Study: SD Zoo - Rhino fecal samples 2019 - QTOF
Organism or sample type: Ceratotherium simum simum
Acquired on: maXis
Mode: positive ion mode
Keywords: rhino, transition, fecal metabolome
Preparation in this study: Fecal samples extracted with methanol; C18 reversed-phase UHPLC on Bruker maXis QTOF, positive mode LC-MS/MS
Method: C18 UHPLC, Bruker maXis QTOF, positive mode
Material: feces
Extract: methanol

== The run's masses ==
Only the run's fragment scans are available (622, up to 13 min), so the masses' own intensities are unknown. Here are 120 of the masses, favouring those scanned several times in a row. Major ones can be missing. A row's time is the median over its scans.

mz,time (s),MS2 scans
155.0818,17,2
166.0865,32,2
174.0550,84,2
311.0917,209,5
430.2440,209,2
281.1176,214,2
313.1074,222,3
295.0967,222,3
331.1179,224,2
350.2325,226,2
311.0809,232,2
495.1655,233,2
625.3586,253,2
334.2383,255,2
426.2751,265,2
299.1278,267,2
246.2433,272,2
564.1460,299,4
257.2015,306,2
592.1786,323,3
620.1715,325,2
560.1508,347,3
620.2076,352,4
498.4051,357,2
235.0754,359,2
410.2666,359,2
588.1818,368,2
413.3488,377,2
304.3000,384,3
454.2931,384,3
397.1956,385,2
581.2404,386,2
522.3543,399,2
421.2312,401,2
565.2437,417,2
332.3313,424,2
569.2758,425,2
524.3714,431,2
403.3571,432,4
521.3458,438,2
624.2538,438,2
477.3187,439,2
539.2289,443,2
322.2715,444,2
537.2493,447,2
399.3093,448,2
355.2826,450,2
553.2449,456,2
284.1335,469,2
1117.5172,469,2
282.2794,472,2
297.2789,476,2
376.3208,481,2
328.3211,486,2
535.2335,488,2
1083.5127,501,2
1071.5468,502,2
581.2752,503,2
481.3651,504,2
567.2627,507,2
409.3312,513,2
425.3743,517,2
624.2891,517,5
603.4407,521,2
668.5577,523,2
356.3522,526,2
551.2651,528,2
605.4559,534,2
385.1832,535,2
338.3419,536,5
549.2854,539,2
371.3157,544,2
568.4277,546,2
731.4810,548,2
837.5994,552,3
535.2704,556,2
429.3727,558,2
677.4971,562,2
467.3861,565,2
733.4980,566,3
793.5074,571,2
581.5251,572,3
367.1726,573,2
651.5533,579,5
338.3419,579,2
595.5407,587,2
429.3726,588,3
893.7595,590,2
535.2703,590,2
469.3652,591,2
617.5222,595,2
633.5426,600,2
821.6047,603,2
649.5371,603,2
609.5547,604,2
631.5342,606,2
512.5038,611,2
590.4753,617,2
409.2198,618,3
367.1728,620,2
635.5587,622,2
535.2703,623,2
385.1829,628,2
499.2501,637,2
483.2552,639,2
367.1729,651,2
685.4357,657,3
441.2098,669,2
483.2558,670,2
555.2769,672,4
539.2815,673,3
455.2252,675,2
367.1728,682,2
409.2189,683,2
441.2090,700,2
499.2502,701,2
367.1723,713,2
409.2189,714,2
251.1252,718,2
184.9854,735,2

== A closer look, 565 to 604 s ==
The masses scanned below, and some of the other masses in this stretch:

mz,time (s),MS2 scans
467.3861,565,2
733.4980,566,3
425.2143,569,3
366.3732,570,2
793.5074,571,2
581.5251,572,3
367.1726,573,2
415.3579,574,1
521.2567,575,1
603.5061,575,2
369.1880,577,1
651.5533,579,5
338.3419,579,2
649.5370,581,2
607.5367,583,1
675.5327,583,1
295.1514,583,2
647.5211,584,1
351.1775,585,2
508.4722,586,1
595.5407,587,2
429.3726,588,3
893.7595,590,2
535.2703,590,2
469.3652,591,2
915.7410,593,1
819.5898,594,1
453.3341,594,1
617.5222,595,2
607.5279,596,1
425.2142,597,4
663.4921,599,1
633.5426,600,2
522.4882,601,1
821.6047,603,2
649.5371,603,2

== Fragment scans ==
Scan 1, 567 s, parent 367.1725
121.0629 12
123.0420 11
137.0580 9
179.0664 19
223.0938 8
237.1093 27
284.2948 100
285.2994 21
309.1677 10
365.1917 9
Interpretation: Tentative composition C17H28NaO7+. A better scan would help confirm this. Some main peaks are unassigned, so the spectrum may be mixed.

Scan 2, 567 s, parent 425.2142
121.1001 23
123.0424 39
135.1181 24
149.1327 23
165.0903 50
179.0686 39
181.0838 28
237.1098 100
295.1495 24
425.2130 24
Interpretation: C20H34NaO8+; most likely C20H34O8 as [M+Na]+. No structure assigned. A better scan would help confirm this.
Peak assignments:
- 149.1327 C11H17+
- 165.0903 C10H13O2+
- 179.0686 C8H12NaO3+
- 181.0838 C8H14NaO3+
- 425.2130 C20H34NaO8+ precursor

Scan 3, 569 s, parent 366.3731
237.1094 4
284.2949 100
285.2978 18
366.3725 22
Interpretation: [M+H]+ of C24H47NO; probably N-cyclohexyloctadecanamide, CCCCCCCCCCCCCCCCCC(=O)NC1CCCCC1 or a near isomer.
Peak assignments:
- 284.2949 C18H38NO+ (loss of C6H10)
- 366.3725 C24H48NO+ precursor

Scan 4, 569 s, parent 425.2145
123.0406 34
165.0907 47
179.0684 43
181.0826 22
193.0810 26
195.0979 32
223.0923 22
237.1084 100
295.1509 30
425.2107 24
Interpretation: C20H34NaO8+; most likely C20H34O8 as [M+Na]+. No structure assigned. A better scan would help confirm this.
Peak assignments:
- 165.0907 C10H13O2+
- 179.0684 C8H12NaO3+
- 295.1509 C14H24NaO5+ (loss of C6H10O3)
- 425.2107 C20H34NaO8+ precursor

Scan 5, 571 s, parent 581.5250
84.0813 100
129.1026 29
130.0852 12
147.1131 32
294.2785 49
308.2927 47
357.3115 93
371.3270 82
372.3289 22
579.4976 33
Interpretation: C35H69N2O4+; most likely C35H68N2O4 as [M+H]+. No structure assigned. Likely class: Carboxylic acids and derivatives.
Candidates for C35H68N2O4 [M+H]+, with the chance of each:
- CCCCCCCCCCCCCCC(=O)NCCCCC(NC(=O)CCCCCCCCCCCCC)C(=O)O (in silico), p=0.08
- CCCCCCCCCCCCCCC(=O)NC(CCCCNC(=O)CCCCCCCCCCCCC)C(=O)O (in silico), p=0.07
- none of these, p=0.85
Peak assignments:
- 84.0813 C5H10N+
- 129.1026 C6H13N2O+
- 147.1131 C6H15N2O2+
- 294.2785 C19H36NO+
- 357.3115 C20H41N2O3+
- 371.3270 C21H43N2O3+

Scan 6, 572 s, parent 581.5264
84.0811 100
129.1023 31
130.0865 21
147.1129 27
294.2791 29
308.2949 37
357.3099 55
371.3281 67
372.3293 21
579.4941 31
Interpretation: C35H69N2O4+; most likely C35H68N2O4 as [M+H]+. No structure assigned. Likely class: Carboxylic acids and derivatives.
Candidates for C35H68N2O4 [M+H]+, with the chance of each:
- CCCCCCCCCCCCCCC(=O)NCCCCC(NC(=O)CCCCCCCCCCCCC)C(=O)O (in silico), p=0.08
- CCCCCCCCCCCCCCC(=O)NC(CCCCNC(=O)CCCCCCCCCCCCC)C(=O)O (in silico), p=0.07
- none of these, p=0.85
Peak assignments:
- 84.0811 C5H10N+
- 129.1023 C6H13N2O+
- 130.0865 C6H12NO2+
- 147.1129 C6H15N2O2+
- 294.2791 C19H36NO+
- 308.2949 C20H38NO+
- 357.3099 C20H41N2O3+
- 371.3281 C21H43N2O3+

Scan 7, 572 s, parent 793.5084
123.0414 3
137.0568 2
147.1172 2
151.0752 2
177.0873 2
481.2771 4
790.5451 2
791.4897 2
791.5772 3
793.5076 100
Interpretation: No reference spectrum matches. No formula scored well. By mass alone: 147.1172 C11H15+.

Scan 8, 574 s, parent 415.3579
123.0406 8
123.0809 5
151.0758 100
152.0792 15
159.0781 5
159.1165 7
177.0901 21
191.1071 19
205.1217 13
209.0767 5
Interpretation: Tentative composition C28H47O2+. Likely class: Prenol lipids.
Candidates for C28H46O2 [M+H]+, with the chance of each:
- CC(C)=CCCC(C)CCCC(C)CCCC1(C)CCc2cc(O)c(C)c(C)c2O1, p=0.28
- CC(C)=CCCC(C)CCCC(C)CCCC1(C)CCc2c(C)c(O)cc(C)c2O1, p=0.13
- none of these, p=0.59
Peak assignments:
- 123.0809 C8H11O+
- 151.0758 C9H11O2+
- 159.1165 C12H15+
- 191.1071 C12H15O2+
- 205.1217 C13H17O2+

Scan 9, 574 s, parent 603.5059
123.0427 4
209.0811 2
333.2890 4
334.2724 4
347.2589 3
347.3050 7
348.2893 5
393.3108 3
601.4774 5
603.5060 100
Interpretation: Appears at about the same time as scan 5, and together they fit one molecule, C35H68N2O4, as [M+H]+ there and [M+Na]+ here. That would make the ion C35H68N2NaO4+.
Peak assignments:
- 209.0811 C11H13O4+
- 334.2724 C19H37NNaO2+
- 603.5060 C35H68N2NaO4+ precursor

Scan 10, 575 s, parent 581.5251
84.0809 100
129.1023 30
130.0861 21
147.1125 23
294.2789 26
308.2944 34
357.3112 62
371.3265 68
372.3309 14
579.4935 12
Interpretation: C35H69N2O4+; most likely C35H68N2O4 as [M+H]+. No structure assigned. Likely class: Carboxylic acids and derivatives.
Candidates for C35H68N2O4 [M+H]+, with the chance of each:
- CCCCCCCCCCCCCCC(=O)NCCCCC(NC(=O)CCCCCCCCCCCCC)C(=O)O (in silico), p=0.08
- CCCCCCCCCCCCCCC(=O)NC(CCCCNC(=O)CCCCCCCCCCCCC)C(=O)O (in silico), p=0.07
- none of these, p=0.85
Peak assignments:
- 84.0809 C5H10N+
- 129.1023 C6H13N2O+
- 130.0861 C6H12NO2+
- 147.1125 C6H15N2O2+
- 294.2789 C19H36NO+
- 308.2944 C20H38NO+
- 357.3112 C20H41N2O3+
- 371.3265 C21H43N2O3+

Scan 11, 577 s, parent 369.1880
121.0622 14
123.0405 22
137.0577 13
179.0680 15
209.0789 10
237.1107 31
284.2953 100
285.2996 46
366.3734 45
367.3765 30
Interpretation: Tentative composition C17H30NaO7+. This ion alone may not settle the call. Some main peaks are unassigned, so the spectrum may be mixed.

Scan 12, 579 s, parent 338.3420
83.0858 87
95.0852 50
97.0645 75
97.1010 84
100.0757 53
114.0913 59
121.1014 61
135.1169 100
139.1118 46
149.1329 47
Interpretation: C22H44NO+; most likely C22H43NO as [M+H]+. No structure assigned. Likely class: Fatty Acyls.
Peak assignments:
- 83.0858 C6H11+
- 95.0852 C7H11+
- 97.0645 C6H9O+
- 97.1010 C7H13+
- 100.0757 C5H10NO+
- 114.0913 C6H12NO+
- 121.1014 C9H13+
- 135.1169 C10H15+
- 139.1118 C9H15O+ (loss of C13H29N)
- 149.1329 C11H17+

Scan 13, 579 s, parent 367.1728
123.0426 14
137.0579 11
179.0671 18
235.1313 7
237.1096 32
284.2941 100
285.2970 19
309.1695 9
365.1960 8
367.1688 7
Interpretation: Tentative composition C17H28NaO7+. A better scan would help confirm this.

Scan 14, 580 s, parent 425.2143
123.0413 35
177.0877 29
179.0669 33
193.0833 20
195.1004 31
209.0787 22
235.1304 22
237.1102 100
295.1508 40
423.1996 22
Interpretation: C20H34NaO8+; most likely C20H34O8 as [M+Na]+. No structure assigned.
Peak assignments:
- 193.0833 C9H14NaO3+
- 195.1004 C9H16NaO3+
- 209.0787 C9H14NaO4+
- 235.1304 C12H20NaO3+ (loss of C8H14O5)
- 295.1508 C14H24NaO5+ (loss of C6H10O3)

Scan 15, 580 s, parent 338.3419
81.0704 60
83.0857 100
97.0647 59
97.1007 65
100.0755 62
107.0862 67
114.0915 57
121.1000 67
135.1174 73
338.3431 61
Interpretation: C22H44NO+; most likely C22H43NO as [M+H]+. No structure assigned. Likely class: Fatty Acyls.
Peak assignments:
- 81.0704 C6H9+
- 83.0857 C6H11+
- 97.0647 C6H9O+
- 97.1007 C7H13+
- 100.0755 C5H10NO+
- 107.0862 C8H11+
- 114.0915 C6H12NO+
- 135.1174 C10H15+
- 338.3431 C22H44NO+ precursor

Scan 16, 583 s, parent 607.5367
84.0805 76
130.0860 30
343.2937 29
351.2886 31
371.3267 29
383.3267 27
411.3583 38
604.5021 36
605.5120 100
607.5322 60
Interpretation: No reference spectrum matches. No formula scored well. By mass alone: 84.0805 C5H10N+.

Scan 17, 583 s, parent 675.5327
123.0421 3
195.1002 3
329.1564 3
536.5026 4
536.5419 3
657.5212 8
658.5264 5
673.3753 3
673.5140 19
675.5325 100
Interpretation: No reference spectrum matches. No formula scored well. Mass differences fit H2O to 657.5212.

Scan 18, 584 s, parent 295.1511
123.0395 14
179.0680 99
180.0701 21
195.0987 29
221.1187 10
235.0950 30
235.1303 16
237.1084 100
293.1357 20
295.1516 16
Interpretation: Tentative composition C14H24NaO5+.
Candidates for C14H24O5 [M+Na]+, with the chance of each:
- 1,2-bis[(4S)-2,2-dimethyl-1,3-dioxolan-4-yl]but-3-en-2-ol, C=CC(O)(CC1COC(C)(C)O1)C1COC(C)(C)O1, p=0.16
- none of these, p=0.84
Peak assignments:
- 179.0680 C8H12NaO3+ (loss of C6H12O2)
- 195.0987 C9H16NaO3+ (loss of C5H8O2)
- 235.0950 C11H16NaO4+ (loss of C3H8O)
- 235.1303 C12H20NaO3+ (loss of C2H4O2)
- 295.1516 C14H24NaO5+ precursor

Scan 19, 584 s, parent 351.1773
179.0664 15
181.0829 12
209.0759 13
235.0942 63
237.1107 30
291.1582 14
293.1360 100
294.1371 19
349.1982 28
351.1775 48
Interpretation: C17H28NaO6+; most likely C17H28O6 as [M+Na]+. No structure assigned.
Peak assignments:
- 181.0829 C8H14NaO3+ (loss of C9H14O3)
- 235.0942 C11H16NaO4+ (loss of C6H12O2)
- 291.1582 C15H24NaO4+ (loss of C2H4O2)
- 293.1360 C14H22NaO5+ (loss of C3H6O)
- 351.1775 C17H28NaO6+ precursor

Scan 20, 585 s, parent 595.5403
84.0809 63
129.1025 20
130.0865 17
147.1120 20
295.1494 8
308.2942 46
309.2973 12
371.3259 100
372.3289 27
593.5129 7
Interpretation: C36H71N2O4+; most likely C36H70N2O4 as [M+H]+. No structure assigned. A better scan would help confirm this.
Candidates for C36H70N2O4 [M+H]+, with the chance of each:
- 6-(hexadecanoylamino)-2-(tetradecanoylamino)hexanoic acid, CCCCCCCCCCCCCCCC(=O)NCCCCC(NC(=O)CCCCCCCCCCCCC)C(=O)O, p=0.14
- 6-(dodecanoylamino)-2-(octadecanoylamino)hexanoic acid, CCCCCCCCCCCCCCCCCC(=O)NC(CCCCNC(=O)CCCCCCCCCCC)C(=O)O, p=0.12
- 2-(hexadecanoylamino)-6-(tetradecanoylamino)hexanoic acid, CCCCCCCCCCCCCCCC(=O)NC(CCCCNC(=O)CCCCCCCCCCCCC)C(=O)O, p=0.12
- none of these, p=0.62
Peak assignments:
- 84.0809 C5H10N+
- 129.1025 C6H13N2O+
- 130.0865 C6H12NO2+
- 147.1120 C6H15N2O2+
- 308.2942 C20H38NO+
- 371.3259 C21H43N2O3+

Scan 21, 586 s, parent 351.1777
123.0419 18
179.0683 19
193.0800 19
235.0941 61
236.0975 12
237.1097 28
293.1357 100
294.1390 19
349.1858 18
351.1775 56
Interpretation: C17H28NaO6+; most likely C17H28O6 as [M+Na]+. No structure assigned.
Peak assignments:
- 179.0683 C8H12NaO3+ (loss of C9H16O3)
- 235.0941 C11H16NaO4+ (loss of C6H12O2)
- 293.1357 C14H22NaO5+ (loss of C3H6O)
- 351.1775 C17H28NaO6+ precursor

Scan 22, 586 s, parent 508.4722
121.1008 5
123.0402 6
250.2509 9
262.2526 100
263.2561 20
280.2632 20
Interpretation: A weak lead: Cer 32:2;O2, C32H61NO3, [M+H]+.
Peak assignments:
- 121.1008 C9H13+
- 262.2526 C18H32N+
- 280.2632 C18H34NO+

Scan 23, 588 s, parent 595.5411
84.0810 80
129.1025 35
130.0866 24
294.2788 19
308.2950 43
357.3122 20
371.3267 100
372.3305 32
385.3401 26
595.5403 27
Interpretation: Tentatively 6-(hexadecanoylamino)-2-(tetradecanoylamino)hexanoic acid, CCCCCCCCCCCCCCCC(=O)NCCCCC(NC(=O)CCCCCCCCCCCCC)C(=O)O or a related isomer (C36H70N2O4, [M+H]+). A better scan would help confirm this.
Candidates for C36H70N2O4 [M+H]+, with the chance of each:
- 6-(hexadecanoylamino)-2-(tetradecanoylamino)hexanoic acid, CCCCCCCCCCCCCCCC(=O)NCCCCC(NC(=O)CCCCCCCCCCCCC)C(=O)O, p=0.21
- 2-(hexadecanoylamino)-6-(tetradecanoylamino)hexanoic acid, CCCCCCCCCCCCCCCC(=O)NC(CCCCNC(=O)CCCCCCCCCCCCC)C(=O)O, p=0.18
- none of these, p=0.61
Peak assignments:
- 84.0810 C5H10N+
- 129.1025 C6H13N2O+
- 130.0866 C6H12NO2+
- 294.2788 C19H36NO+
- 308.2950 C20H38NO+
- 357.3122 C20H41N2O3+
- 371.3267 C21H43N2O3+
- 595.5403 C36H71N2O4+ precursor

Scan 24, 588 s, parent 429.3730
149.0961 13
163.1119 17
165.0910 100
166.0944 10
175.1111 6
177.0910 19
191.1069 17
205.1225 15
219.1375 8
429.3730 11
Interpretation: C29H49O2+; most likely C29H48O2 as [M+H]+. No structure assigned. Likely class: Prenol lipids.
Peak assignments:
- 149.0961 C10H13O+
- 163.1119 C11H15O+
- 165.0910 C10H13O2+
- 175.1111 C12H15O+
- 177.0910 C11H13O2+
- 191.1069 C12H15O2+
- 205.1225 C13H17O2+
- 219.1375 C14H19O2+
- 429.3730 C29H49O2+ precursor

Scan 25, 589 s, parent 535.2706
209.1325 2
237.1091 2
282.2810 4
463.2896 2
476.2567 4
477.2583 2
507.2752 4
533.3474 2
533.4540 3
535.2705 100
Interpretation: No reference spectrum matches. No formula scored well. Mass differences fit CO to 507.2752.

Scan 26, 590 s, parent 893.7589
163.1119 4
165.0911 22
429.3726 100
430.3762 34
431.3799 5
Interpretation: Ion formula C58H101O6+; adduct and structure open.
Peak assignments:
- 163.1119 C11H15O+
- 165.0911 C10H13O2+
- 429.3726 C29H49O2+

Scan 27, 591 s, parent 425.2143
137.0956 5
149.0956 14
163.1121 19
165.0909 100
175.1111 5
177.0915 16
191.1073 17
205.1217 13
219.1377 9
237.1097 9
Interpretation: C20H34NaO8+; most likely C20H34O8 as [M+Na]+. No structure assigned. A better scan would help confirm this.
Peak assignments:
- 137.0956 C9H13O+
- 149.0956 C10H13O+
- 163.1121 C11H15O+
- 165.0909 C10H13O2+
- 175.1111 C12H15O+
- 177.0915 C11H13O2+
- 191.1073 C12H15O2+
- 205.1217 C13H17O2+
- 219.1377 C14H19O2+

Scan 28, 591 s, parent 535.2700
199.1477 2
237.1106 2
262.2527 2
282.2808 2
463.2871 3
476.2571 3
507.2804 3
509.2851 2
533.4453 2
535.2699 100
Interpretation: Tentative composition C27H44NaO7S+.
Peak assignments:
- 199.1477 C15H19+
- 476.2571 C25H41NaO5S+•
- 535.2699 C27H44NaO7S+ precursor

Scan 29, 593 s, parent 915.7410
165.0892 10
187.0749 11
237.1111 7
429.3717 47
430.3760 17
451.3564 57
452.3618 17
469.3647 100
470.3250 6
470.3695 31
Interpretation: Ion formula C58H100NaO6+; adduct and structure open. This ion alone may not settle the call.
Peak assignments:
- 165.0892 C8H14NaO2+
- 187.0749 C12H11O2+
- 469.3647 C29H50NaO3+

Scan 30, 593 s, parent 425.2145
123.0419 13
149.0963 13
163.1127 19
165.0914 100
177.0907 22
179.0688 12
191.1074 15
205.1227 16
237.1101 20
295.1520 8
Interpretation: C20H34NaO8+; most likely C20H34O8 as [M+Na]+. No structure assigned. A better scan would help confirm this.
Peak assignments:
- 149.0963 C10H13O+
- 163.1127 C11H15O+
- 165.0914 C10H13O2+
- 177.0907 C11H13O2+
- 179.0688 C8H12NaO3+
- 191.1074 C12H15O2+
- 205.1227 C13H17O2+
- 295.1520 C14H24NaO5+ (loss of C6H10O3)

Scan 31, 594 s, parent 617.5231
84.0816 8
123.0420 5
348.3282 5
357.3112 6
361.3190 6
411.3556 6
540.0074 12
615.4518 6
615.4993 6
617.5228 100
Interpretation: Ion formula C36H70N2NaO4+; adduct and structure open. This ion alone may not settle the call.
Peak assignments:
- 84.0816 C5H10N+
- 348.3282 C23H42NO+
- 357.3112 C20H41N2O3+
- 361.3190 C21H42N2NaO+
- 411.3556 C22H48N2NaO3+
- 617.5228 C36H70N2NaO4+ precursor

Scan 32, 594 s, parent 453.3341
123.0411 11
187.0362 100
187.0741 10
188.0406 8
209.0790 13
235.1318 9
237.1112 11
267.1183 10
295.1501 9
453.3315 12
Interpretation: Tentative composition C28H46NaO3+.
Candidates for C28H46O3 [M+Na]+, with the chance of each:
- Cc1cc(O)c(C=O)c2c1OC(C)(CCCC(C)CCCC(C)CCCC(C)C)CC2, p=0.11
- CC(=CCC1=C(O)C(C)=C(C)C(=O)C1=O)CCCC(C)CCCC(C)CCCC(C)C, p=0.06
- Cc1c(O)cc2c(c1C)OC(C)(CCCC(C)CCCC(C)CCCC(C)C)CC2=O, p=0.05
- CC(=O)c1c(O)ccc2c1OC(C)(CCCC(C)CCCC(C)CCCC(C)C)CC2, p=0.05
- Cc1c(O)cc2c(c1C=O)OC(C)(CCCC(C)CCCC(C)CCCC(C)C)CC2, p=0.05
- none of these, p=0.68
Peak assignments:
- 187.0362 C9H8NaO3+
- 187.0741 C10H12NaO2+
- 235.1318 C12H20NaO3+
- 453.3315 C28H46NaO3+ precursor

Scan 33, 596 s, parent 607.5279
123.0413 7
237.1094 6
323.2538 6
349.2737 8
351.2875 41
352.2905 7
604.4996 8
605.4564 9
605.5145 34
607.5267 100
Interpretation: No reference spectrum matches. No formula scored well.

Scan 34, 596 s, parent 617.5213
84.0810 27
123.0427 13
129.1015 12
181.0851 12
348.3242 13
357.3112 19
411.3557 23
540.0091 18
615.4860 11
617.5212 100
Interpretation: Tentative composition C36H70N2NaO4+. This ion alone may not settle the call.

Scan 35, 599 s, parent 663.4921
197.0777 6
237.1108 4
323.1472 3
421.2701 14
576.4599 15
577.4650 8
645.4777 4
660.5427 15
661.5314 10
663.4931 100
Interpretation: Ion formula C36H68N2NaO7+; adduct and structure open. This ion alone may not settle the call.

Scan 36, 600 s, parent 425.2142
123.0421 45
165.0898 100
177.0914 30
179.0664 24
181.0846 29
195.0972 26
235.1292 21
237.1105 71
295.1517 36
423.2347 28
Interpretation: C20H34NaO8+; most likely C20H34O8 as [M+Na]+. No structure assigned. A better scan would help confirm this.
Peak assignments:
- 165.0898 C8H14NaO2+
- 177.0914 C11H13O2+
- 181.0846 C8H14NaO3+
- 295.1517 C14H24NaO5+ (loss of C6H10O3)

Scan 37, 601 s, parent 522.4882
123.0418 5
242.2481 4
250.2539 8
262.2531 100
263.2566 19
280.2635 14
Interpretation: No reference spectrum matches. Formula candidates: C33H64NO3+ 0.92. If right, neutral C33H63NO3, [M+H]+. Assuming C33H64NO3+: assigned product ions: 280.2635 C18H34NO+, 262.2531 C18H32N+, 250.2539 C17H32N+, 242.2481 C15H32NO+.

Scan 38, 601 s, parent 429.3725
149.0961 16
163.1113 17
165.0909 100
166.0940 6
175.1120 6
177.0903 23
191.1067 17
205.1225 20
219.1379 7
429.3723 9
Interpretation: C29H49O2+; most likely C29H48O2 as [M+H]+. No structure assigned. Likely class: Prenol lipids.
Peak assignments:
- 149.0961 C10H13O+
- 163.1113 C11H15O+
- 165.0909 C10H13O2+
- 175.1120 C12H15O+
- 177.0903 C11H13O2+
- 191.1067 C12H15O2+
- 205.1225 C13H17O2+
- 219.1379 C14H19O2+
- 429.3723 C29H49O2+ precursor

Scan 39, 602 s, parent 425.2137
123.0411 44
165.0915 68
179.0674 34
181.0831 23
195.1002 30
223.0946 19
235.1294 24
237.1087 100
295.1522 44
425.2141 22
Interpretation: C20H34NaO8+; most likely C20H34O8 as [M+Na]+. No structure assigned.
Peak assignments:
- 165.0915 C10H13O2+
- 179.0674 C8H12NaO3+
- 181.0831 C8H14NaO3+
- 195.1002 C9H16NaO3+
- 223.0946 C10H16NaO4+
- 295.1522 C14H24NaO5+ (loss of C6H10O3)
- 425.2141 C20H34NaO8+ precursor

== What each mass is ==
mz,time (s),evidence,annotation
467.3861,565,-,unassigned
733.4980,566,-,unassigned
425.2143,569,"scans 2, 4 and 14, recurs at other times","probably C20H34O8 [M+Na]+ (perhaps background, or a peak's tail)"
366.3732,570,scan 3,"likely N-cyclohexyloctadecanamide or an isomer, C24H47NO [M+H]+, usually a lab contaminant"
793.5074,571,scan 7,unassigned
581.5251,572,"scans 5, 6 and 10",probably C35H68N2O4 [M+H]+
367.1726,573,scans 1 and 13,tentatively C17H28NaO7+ (the spectrum may be mixed)
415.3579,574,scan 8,tentatively C28H47O2+
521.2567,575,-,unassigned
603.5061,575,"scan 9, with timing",probably [M+Na]+ of the molecule that gives 581.5251 (C35H68N2O4)
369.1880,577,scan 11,tentatively C17H30NaO7+ (the spectrum may be mixed)
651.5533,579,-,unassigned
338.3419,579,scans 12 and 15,probably C22H43NO [M+H]+
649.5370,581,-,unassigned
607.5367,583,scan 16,unassigned
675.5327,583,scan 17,unassigned
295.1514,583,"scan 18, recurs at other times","tentatively C14H24NaO5+ (perhaps background, or a peak's tail)"
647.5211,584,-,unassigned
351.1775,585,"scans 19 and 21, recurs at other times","probably C17H28O6 [M+Na]+ (perhaps background, or a peak's tail)"
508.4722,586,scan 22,"tentatively Cer 32:2;O2, C32H61NO3 [M+H]+"
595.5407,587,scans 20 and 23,"tentatively 6-(hexadecanoylamino)-2-(tetradecanoylamino)hexanoic acid or an isomer, C36H70N2O4 [M+H]+"
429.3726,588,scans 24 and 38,probably C29H48O2 [M+H]+
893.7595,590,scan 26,C58H101O6+
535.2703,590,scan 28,tentatively C27H44NaO7S+
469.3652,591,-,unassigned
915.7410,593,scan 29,probably C58H100NaO6+
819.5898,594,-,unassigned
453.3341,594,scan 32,tentatively C28H46NaO3+
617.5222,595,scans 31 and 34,probably C36H70N2NaO4+
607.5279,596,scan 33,unassigned
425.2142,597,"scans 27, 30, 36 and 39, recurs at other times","probably C20H34O8 [M+Na]+ (perhaps background, or a peak's tail)"
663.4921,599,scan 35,probably C36H68N2NaO7+
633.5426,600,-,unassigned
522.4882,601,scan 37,unassigned
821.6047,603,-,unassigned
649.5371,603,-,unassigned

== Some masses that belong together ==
- At 572 s, 2 masses probably come from one molecule, C35H68N2O4: 581.5251 [M+H]+ and 603.5061 [M+Na]+.